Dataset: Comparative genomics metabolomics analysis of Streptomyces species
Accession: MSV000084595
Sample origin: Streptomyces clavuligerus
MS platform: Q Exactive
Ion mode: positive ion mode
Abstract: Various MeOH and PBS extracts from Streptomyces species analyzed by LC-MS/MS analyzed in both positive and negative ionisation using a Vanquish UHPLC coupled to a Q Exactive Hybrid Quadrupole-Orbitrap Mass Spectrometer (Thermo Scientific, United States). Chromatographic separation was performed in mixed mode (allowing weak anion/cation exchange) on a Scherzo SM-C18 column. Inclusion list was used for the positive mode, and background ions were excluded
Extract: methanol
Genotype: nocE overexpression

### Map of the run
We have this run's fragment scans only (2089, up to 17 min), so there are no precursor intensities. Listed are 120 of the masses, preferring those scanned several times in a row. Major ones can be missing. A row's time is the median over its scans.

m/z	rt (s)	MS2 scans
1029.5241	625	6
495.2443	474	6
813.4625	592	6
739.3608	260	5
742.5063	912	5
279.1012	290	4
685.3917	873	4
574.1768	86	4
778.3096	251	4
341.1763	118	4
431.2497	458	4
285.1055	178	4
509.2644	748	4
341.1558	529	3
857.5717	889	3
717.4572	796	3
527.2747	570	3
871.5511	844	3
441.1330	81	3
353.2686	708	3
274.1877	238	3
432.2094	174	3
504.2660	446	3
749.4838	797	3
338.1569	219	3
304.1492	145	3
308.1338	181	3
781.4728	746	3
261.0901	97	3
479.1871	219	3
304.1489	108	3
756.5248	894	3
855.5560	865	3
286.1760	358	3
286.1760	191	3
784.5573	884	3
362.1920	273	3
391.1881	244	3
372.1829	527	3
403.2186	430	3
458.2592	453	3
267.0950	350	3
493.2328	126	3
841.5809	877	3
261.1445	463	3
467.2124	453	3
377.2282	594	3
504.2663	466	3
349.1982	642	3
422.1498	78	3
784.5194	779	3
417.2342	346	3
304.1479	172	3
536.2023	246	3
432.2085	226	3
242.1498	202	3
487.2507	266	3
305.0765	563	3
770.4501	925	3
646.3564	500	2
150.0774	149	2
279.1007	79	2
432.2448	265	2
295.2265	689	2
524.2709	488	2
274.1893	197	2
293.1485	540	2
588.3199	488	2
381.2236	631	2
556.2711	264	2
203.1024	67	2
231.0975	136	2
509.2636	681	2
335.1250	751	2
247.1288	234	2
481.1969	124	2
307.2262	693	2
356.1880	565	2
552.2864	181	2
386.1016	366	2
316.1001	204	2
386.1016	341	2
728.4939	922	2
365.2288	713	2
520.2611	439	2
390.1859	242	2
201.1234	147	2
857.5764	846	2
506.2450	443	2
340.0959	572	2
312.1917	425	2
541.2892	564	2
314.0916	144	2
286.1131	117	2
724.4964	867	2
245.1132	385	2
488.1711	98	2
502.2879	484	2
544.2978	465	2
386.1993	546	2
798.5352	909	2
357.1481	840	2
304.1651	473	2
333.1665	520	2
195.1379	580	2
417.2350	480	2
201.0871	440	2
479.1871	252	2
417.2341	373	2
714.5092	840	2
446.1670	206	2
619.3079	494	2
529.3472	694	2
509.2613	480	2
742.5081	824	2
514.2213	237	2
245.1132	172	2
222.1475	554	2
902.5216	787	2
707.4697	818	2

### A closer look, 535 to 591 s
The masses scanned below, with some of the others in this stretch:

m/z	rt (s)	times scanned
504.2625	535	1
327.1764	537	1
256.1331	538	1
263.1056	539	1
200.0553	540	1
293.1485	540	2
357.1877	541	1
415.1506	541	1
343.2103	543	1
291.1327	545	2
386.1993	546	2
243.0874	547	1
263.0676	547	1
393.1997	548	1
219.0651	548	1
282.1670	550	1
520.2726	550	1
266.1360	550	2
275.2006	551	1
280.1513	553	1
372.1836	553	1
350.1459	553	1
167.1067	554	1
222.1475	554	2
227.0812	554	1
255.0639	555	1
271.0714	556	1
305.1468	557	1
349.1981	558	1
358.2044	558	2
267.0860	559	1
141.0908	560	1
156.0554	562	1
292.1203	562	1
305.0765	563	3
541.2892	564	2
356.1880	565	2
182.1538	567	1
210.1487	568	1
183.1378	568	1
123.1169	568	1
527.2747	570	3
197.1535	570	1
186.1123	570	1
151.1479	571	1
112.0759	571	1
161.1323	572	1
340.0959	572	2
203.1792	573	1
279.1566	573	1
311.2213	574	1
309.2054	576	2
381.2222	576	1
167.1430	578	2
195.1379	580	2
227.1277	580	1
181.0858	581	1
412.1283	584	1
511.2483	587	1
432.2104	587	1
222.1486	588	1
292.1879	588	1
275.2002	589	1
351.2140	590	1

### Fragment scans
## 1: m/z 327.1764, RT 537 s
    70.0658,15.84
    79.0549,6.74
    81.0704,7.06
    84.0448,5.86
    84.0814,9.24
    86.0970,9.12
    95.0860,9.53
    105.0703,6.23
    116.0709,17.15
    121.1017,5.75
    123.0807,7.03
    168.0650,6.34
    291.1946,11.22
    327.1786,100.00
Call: By mass alone: 123.0807 C8H11O+, 121.1017 C9H13+, 116.0709 C5H10NO2+, 105.0703 C8H9+, 95.0860 C7H11+, 86.0970 C5H12N+, 84.0814 C5H10N+, 84.0448 C4H6NO+, 81.0704 C6H9+, 79.0549 C6H7+, 70.0658 C4H8N+. Possible markers: 86.0970 (leucine or isoleucine immonium), 84.0814 (lysine or pipecolate immonium), 84.0448 (glutamate or glutamine fragment).

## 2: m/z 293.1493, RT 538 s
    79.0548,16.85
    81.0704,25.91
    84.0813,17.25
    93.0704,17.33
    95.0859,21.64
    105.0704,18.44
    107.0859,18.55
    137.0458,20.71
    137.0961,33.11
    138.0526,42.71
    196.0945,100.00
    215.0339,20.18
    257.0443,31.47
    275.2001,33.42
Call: By mass alone: 137.0961 C9H13O+, 107.0859 C8H11+, 105.0704 C8H9+, 95.0859 C7H11+, 93.0704 C7H9+, 84.0813 C5H10N+, 81.0704 C6H9+, 79.0548 C6H7+. Possible markers: 84.0813 (lysine or pipecolate immonium).

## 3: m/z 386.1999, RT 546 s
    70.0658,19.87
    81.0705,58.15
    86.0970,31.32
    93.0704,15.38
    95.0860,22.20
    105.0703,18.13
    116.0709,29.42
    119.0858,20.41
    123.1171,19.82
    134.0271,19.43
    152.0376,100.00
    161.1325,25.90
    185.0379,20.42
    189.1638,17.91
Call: Formula candidates: C19H32NO5S+, score 0.76. Top candidate: [M+H]+ of C19H31NO5S. Assuming C19H32NO5S+: assigned product ions: 189.1638 C14H21+, 161.1325 C12H17+, 152.0376 C4H10NO3S+, 134.0271 C4H8NO2S+, 123.1171 C9H15+, 119.0858 C9H11+, 116.0709 C5H10NO2+, 105.0703 C8H9+, 95.0860 C7H11+, 93.0704 C7H9+, 86.0970 C5H12N+, 81.0705 C6H9+, 70.0658 C4H8N+.

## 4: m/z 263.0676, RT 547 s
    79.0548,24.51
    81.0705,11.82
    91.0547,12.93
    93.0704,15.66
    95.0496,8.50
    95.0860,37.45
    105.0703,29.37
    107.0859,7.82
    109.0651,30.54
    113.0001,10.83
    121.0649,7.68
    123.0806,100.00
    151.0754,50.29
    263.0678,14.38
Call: Ion formula probably C10H16O6P+. Confidence 0.51.
Peak assignments: 79.0548 C6H7+; 81.0705 C6H9+; 91.0547 C7H7+; 93.0704 C7H9+; 95.0496 C6H7O+; 95.0860 C7H11+; 105.0703 C8H9+; 107.0859 C8H11+; 109.0651 C7H9O+; 113.0001 CH6O4P+; 121.0649 C8H9O+; 123.0806 C8H11O+; 151.0754 C9H11O2+; 263.0678 precursor
Ranked candidates for C10H15O6P [M+H]+: COP1(=O)OCC2COC(=O)C2=C(C(C)C)O1: 13%; CCCC1=C2C(=O)OCC2COP(=O)(OC)O1: 3%; other: 84%

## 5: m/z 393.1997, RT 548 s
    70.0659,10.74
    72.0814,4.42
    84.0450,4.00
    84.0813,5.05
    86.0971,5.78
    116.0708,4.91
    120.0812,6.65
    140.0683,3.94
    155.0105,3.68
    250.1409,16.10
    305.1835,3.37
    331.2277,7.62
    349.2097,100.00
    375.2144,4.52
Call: C18H30N2NaO6+; most likely C18H30N2O6 as [M+Na]+. No structure assigned. Confidence 0.74. Class: Carboxylic acids and derivatives.
Peak assignments: 70.0659 C4H8N+; 72.0814 C4H10N+; 84.0450 C4H6NO+; 84.0813 C5H10N+; 86.0971 C5H12N+; 116.0708 C5H10NO2+; 120.0812 C8H10N+; 349.2097 C17H30N2NaO4+

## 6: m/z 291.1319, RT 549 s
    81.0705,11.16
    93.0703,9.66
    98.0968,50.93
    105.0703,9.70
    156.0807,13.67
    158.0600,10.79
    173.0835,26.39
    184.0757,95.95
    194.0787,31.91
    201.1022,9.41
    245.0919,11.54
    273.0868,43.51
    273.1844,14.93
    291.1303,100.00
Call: By mass alone: 156.0807 C11H10N+, 105.0703 C8H9+, 98.0968 C6H12N+, 93.0703 C7H9+, 81.0705 C6H9+.

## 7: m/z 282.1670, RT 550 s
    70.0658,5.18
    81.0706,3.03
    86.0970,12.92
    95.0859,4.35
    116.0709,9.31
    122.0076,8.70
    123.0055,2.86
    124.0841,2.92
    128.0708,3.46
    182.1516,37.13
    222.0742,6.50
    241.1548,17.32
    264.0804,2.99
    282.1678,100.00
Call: By mass alone: 128.0708 C6H10NO2+, 116.0709 C5H10NO2+, 95.0859 C7H11+, 86.0970 C5H12N+, 70.0658 C4H8N+. Possible markers: 86.0970 (leucine or isoleucine immonium).

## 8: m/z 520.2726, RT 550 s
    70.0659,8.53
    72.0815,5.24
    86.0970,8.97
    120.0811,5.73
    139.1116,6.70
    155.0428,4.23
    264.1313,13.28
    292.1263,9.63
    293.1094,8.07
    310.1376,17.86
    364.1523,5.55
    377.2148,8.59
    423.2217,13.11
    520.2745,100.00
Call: By mass alone: 139.1116 C9H15O+, 120.0811 C8H10N+, 86.0970 C5H12N+, 70.0659 C4H8N+. Possible markers: 120.0811 (phenylalanine immonium), 86.0970 (leucine or isoleucine immonium), 70.0659 (proline immonium).

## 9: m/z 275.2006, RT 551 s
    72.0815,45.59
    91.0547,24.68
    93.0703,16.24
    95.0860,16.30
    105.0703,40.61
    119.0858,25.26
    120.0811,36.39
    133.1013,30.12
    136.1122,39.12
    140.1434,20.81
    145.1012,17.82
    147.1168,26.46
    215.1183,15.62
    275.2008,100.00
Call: By mass alone: 147.1168 C11H15+, 145.1012 C11H13+, 140.1434 C9H18N+, 133.1013 C10H13+, 119.0858 C9H11+, 105.0703 C8H9+, 95.0860 C7H11+, 93.0703 C7H9+, 91.0547 C7H7+, 72.0815 C4H10N+. Possible markers: 91.0547 (benzyl or tropylium).

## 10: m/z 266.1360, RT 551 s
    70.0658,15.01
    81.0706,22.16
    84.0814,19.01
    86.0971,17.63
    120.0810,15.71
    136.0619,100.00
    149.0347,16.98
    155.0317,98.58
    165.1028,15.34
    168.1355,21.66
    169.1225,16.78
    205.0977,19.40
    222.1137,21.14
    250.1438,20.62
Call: C12H21NNaO4+; most likely C12H21NO4 as [M+Na]+. No structure assigned. Confidence 0.84. Class: Carboxylic acids and derivatives. A better scan would help confirm this.
Peak assignments: 70.0658 C4H8N+; 81.0706 C6H9+; 84.0814 C5H10N+; 86.0971 C5H12N+; 120.0810 C8H10N+; 155.0317 C5H8NaO4+; 168.1355 C8H19NNaO+; 169.1225 C10H17O2+

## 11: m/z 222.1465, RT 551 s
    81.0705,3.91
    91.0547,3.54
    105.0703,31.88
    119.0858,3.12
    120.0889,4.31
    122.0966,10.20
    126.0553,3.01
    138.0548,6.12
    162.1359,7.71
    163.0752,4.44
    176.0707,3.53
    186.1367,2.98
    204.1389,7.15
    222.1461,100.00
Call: C11H21NNaO2+; most likely C11H21NO2 as [M+Na]+. No structure assigned. This ion alone may not settle the call. Confidence 0.80.
Peak assignments: 81.0705 C6H9+; 91.0547 C7H7+; 105.0703 C8H9+; 119.0858 C9H11+; 122.0966 C8H12N+; 222.1461 precursor

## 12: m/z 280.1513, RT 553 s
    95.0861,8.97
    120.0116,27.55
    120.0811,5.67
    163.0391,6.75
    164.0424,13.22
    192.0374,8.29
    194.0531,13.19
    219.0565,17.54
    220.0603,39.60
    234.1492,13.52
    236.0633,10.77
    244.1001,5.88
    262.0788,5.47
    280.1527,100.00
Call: By mass alone: 95.0861 C7H11+.

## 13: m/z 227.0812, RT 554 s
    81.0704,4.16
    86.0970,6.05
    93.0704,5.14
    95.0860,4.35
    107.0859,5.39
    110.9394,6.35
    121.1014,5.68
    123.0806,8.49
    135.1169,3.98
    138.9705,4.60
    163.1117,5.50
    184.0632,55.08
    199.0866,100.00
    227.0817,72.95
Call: C13H11N2O2+; most likely C13H10N2O2 as [M+H]+. No structure assigned. Confidence 0.84.
Peak assignments: 184.0632 C11H8N2O+•; 199.0866 C12H11N2O+; 227.0817 precursor

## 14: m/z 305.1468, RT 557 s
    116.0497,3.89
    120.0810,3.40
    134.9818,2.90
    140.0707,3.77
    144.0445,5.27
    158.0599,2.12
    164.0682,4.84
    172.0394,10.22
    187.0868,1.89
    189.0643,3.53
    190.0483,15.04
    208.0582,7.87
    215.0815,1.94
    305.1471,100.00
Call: By mass alone: 140.0707 C7H10NO2+, 120.0810 C8H10N+. Possible markers: 120.0810 (phenylalanine immonium).

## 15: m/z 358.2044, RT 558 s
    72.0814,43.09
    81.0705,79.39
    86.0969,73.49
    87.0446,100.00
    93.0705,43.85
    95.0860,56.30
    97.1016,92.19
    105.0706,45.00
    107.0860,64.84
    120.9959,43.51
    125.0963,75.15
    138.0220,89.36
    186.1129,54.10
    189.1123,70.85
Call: Formula candidates: C18H32NO4S+, score 0.88. Top candidate: [M+H]+ of C18H31NO4S. Assuming C18H32NO4S+: peaks explained: 189.1123 C9H17O4+, 186.1129 C9H16NO3+, 138.0220 C3H8NO3S+, 125.0963 C8H13O+, 120.9959 C3H5O3S+, 107.0860 C8H11+, 105.0706 C8H9+, 97.1016 C7H13+, 95.0860 C7H11+, 93.0705 C7H9+, 87.0446 C4H7O2+, 86.0969 C5H12N+, 81.0705 C6H9+, 72.0814 C4H10N+.

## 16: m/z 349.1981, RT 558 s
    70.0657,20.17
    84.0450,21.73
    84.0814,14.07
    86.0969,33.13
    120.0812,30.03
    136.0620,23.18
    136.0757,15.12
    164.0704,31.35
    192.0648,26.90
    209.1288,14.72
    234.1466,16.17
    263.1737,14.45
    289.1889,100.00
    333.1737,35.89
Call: By mass alone: 136.0757 C8H10NO+, 136.0620 C5H6N5+, 120.0812 C8H10N+, 86.0969 C5H12N+, 84.0814 C5H10N+, 84.0450 C4H6NO+, 70.0657 C4H8N+. Possible markers: 136.0757 (tyrosine immonium), 136.0620 (protonated adenine), 120.0812 (phenylalanine immonium).

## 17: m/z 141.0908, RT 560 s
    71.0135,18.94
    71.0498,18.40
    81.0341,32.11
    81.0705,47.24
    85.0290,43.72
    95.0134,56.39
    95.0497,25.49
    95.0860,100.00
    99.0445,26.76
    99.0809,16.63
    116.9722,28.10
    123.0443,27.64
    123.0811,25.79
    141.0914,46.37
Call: Precursor loses C3H6 to 99.0445, CH2O2 to 95.0860, C4H8 to 85.0290, C2H4O2 to 81.0705. By mass alone: 123.0811 C8H11O+, 99.0809 C6H11O+, 99.0445 C5H7O2+, 95.0860 C7H11+, 95.0497 C6H7O+, 85.0290 C4H5O2+, 81.0705 C6H9+, 81.0341 C5H5O+, 71.0498 C4H7O+, 71.0135 C3H3O2+.

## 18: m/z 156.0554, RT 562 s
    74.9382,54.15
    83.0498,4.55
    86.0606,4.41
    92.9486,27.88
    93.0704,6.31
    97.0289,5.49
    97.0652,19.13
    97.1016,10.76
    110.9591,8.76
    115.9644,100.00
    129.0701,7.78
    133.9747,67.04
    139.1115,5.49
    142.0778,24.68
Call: By mass alone: 97.0289 C5H5O2+, 93.0704 C7H9+.

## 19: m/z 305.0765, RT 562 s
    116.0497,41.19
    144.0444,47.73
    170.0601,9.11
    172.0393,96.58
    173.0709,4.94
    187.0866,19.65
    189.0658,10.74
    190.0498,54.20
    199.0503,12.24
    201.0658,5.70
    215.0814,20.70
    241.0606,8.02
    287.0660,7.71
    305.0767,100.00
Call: Tentatively 2-(2-oxo-1,2-dihydroquinoline-4-carboxamido)succinic acid, O=C(O)CC(NC(=O)c1cc(O)nc2ccccc12)C(=O)O or a related isomer (C14H12N2O6, [M+H]+). Confidence 0.50.
Peak assignments: 116.0497 C8H6N+; 144.0444 C9H6NO+; 170.0601 C11H8NO+; 172.0393 C10H6NO2+; 173.0709 C10H9N2O+; 187.0866 C11H11N2O+; 189.0658 C10H9N2O2+; 190.0498 C10H8NO3+; 199.0503 C11H7N2O2+; 201.0658 C11H9N2O2+; 215.0814 C12H11N2O2+; 241.0606 C13H9N2O3+; 287.0660 C14H11N2O5+; 305.0767 precursor
Ranked candidates for C14H12N2O6 [M+H]+: 2-(2-oxo-1,2-dihydroquinoline-4-carboxamido)succinic acid, O=C(O)CC(NC(=O)c1cc(O)nc2ccccc12)C(=O)O: 30%; other: 70%

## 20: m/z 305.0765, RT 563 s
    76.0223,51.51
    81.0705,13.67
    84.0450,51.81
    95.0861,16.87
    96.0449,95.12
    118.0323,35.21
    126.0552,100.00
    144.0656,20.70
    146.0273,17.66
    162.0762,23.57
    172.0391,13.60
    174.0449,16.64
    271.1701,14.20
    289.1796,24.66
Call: C14H13N2O6+; most likely C14H12N2O6 as [M+H]+. No structure assigned. Confidence 0.91. Class: Carboxylic acids and derivatives. A better scan would help confirm this.
Peak assignments: 81.0705 C6H9+; 84.0450 C4H6NO+; 96.0449 C5H6NO+; 126.0552 C6H8NO2+; 172.0391 C10H6NO2+
Ranked candidates for C14H12N2O6 [M+H]+: 2-(2-oxo-1,2-dihydroquinoline-4-carboxamido)succinic acid, O=C(O)CC(NC(=O)c1cc(O)nc2ccccc12)C(=O)O: 27%; other: 73%

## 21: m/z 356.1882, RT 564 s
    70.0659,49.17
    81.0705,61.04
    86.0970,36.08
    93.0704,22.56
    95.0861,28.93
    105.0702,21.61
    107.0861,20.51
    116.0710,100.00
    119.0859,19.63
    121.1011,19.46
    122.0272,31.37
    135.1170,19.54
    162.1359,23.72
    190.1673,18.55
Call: By mass alone: 135.1170 C10H15+, 121.1011 C9H13+, 119.0859 C9H11+, 116.0710 C5H10NO2+, 107.0861 C8H11+, 105.0702 C8H9+, 95.0861 C7H11+, 93.0704 C7H9+, 86.0970 C5H12N+, 81.0705 C6H9+. Possible markers: 86.0970 (leucine or isoleucine immonium).

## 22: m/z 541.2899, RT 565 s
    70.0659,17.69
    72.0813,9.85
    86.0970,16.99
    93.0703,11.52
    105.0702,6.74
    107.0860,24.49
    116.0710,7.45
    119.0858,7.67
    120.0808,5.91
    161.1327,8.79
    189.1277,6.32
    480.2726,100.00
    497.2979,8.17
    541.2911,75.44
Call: Tentatively COC1CCC=C(C)C(=O)Nc2ccc(O)c(c2)CC(C)CC(OC)C(O)C(C)C=C(C)C1OC(N)=O or a related isomer (C28H42N2O7, [M+Na]+). Confidence 0.51.
Peak assignments: 70.0659 C4H8N+; 72.0813 C4H10N+; 86.0970 C5H12N+; 93.0703 C7H9+; 105.0702 C8H9+; 107.0860 C8H11+; 116.0710 C5H10NO2+; 119.0858 C9H11+; 120.0808 C8H10N+; 161.1327 C12H17+; 189.1277 C13H17O+; 480.2726 C27H39NNaO5+; 497.2979 C27H42N2NaO5+; 541.2911 precursor

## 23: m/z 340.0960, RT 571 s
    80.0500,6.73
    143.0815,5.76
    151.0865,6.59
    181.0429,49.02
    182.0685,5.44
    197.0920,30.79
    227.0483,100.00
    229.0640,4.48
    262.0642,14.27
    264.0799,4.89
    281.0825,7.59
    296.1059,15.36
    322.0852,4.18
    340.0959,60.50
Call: Ion formula probably C14H18N3O5S+. Confidence 0.69.
Peak assignments: 80.0500 C5H6N+; 143.0815 C6H11N2O2+; 151.0865 C8H11N2O+; 181.0429 C8H9N2OS+; 197.0920 C9H13N2O3+; 227.0483 C9H11N2O3S+; 229.0640 C9H13N2O3S+; 262.0642 C12H12N3O2S+; 264.0799 C12H14N3O2S+; 296.1059 C13H18N3O3S+; 322.0852 C14H16N3O4S+; 340.0959 precursor

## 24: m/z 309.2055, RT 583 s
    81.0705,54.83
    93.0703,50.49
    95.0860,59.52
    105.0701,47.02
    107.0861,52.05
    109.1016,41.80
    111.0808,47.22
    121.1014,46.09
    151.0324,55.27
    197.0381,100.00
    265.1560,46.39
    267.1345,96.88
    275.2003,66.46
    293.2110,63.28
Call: By mass alone: 121.1014 C9H13+, 111.0808 C7H11O+, 109.1016 C8H13+, 107.0861 C8H11+, 105.0701 C8H9+, 95.0860 C7H11+, 93.0703 C7H9+, 81.0705 C6H9+.

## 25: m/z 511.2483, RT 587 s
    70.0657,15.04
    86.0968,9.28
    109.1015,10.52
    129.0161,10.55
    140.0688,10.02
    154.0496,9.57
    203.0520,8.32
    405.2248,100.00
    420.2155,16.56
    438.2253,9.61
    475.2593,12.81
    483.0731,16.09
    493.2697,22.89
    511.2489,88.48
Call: By mass alone: 109.1015 C8H13+, 86.0968 C5H12N+, 70.0657 C4H8N+. Possible markers: 70.0657 (proline immonium).

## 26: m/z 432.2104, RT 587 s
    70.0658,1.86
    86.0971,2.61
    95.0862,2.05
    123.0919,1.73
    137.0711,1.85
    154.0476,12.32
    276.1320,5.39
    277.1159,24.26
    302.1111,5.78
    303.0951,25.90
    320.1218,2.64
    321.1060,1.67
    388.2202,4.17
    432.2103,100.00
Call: C20H31N3NaO6+; most likely C20H31N3O6 as [M+Na]+. No structure assigned. Confidence 0.81.
Peak assignments: 70.0658 C4H8N+; 86.0971 C5H12N+; 95.0862 C7H11+; 123.0919 C7H11N2+; 137.0711 C7H9N2O+; 154.0476 C5H9NNaO3+; 276.1320 C12H19N3NaO3+; 277.1159 C12H18N2NaO4+; 302.1111 C13H17N3NaO4+; 303.0951 C13H16N2NaO5+; 320.1218 C13H19N3NaO5+; 321.1060 C13H18N2NaO6+; 388.2202 C19H31N3NaO4+; 432.2103 precursor

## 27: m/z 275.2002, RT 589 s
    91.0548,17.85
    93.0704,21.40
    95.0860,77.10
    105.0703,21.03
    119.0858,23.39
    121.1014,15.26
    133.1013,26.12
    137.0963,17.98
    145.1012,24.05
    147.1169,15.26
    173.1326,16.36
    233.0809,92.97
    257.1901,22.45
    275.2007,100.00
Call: The ion is C18H27O2+. Confidence 1.00.
Peak assignments: 91.0548 C7H7+; 93.0704 C7H9+; 95.0860 C7H11+; 105.0703 C8H9+; 119.0858 C9H11+; 121.1014 C9H13+; 133.1013 C10H13+; 137.0963 C9H13O+; 145.1012 C11H13+; 147.1169 C11H15+; 173.1326 C13H17+; 257.1901 C18H25O+; 275.2007 precursor

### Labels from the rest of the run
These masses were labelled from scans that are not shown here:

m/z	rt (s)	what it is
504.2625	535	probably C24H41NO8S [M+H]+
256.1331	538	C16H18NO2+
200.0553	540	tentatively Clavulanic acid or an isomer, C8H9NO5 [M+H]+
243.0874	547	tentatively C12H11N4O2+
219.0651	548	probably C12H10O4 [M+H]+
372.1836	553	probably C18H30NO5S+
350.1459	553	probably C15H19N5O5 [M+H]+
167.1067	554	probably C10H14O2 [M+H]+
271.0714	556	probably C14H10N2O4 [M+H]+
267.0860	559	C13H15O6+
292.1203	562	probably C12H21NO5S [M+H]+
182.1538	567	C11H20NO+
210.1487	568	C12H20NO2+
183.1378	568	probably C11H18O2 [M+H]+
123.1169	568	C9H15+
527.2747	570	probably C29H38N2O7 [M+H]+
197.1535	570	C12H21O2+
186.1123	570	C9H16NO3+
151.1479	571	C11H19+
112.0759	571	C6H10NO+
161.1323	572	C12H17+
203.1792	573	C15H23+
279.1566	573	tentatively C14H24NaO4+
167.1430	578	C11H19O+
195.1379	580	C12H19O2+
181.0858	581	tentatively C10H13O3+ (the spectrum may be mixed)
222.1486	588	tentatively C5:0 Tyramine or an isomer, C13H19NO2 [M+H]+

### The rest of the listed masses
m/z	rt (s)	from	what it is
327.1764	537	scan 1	not assigned
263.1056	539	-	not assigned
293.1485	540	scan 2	not assigned
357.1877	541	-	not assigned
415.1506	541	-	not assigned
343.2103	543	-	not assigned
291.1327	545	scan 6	not assigned
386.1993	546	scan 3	not assigned
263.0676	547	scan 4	tentatively C10H16O6P+
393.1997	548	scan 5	probably C18H30N2O6 [M+Na]+
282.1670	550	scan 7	not assigned
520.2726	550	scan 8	not assigned
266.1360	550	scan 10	probably C12H21NO4 [M+Na]+
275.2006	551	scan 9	not assigned
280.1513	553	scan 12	not assigned
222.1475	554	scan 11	probably C11H21NO2 [M+Na]+
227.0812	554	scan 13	probably C13H10N2O2 [M+H]+
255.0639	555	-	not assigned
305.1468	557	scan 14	not assigned
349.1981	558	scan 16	not assigned
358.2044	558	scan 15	not assigned
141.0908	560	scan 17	not assigned
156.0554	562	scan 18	not assigned
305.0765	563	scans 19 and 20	tentatively 2-(2-oxo-1,2-dihydroquinoline-4-carboxamido)succinic acid or an isomer, C14H12N2O6 [M+H]+
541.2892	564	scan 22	tentatively COC1CCC=C(C)C(=O)Nc2ccc(O)c(c2)CC(C)CC(OC)C(O)C(C)C=C(C)C1OC(N)=O or an isomer, C28H42N2O7 [M+Na]+
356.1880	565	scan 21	not assigned
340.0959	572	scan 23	tentatively C14H18N3O5S+
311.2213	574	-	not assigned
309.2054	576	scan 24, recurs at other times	not assigned (perhaps background, or a peak's tail)
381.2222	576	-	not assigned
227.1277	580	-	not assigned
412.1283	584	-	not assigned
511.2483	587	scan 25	not assigned
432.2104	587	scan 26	probably C20H31N3O6 [M+Na]+
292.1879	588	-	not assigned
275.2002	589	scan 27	C18H27O2+
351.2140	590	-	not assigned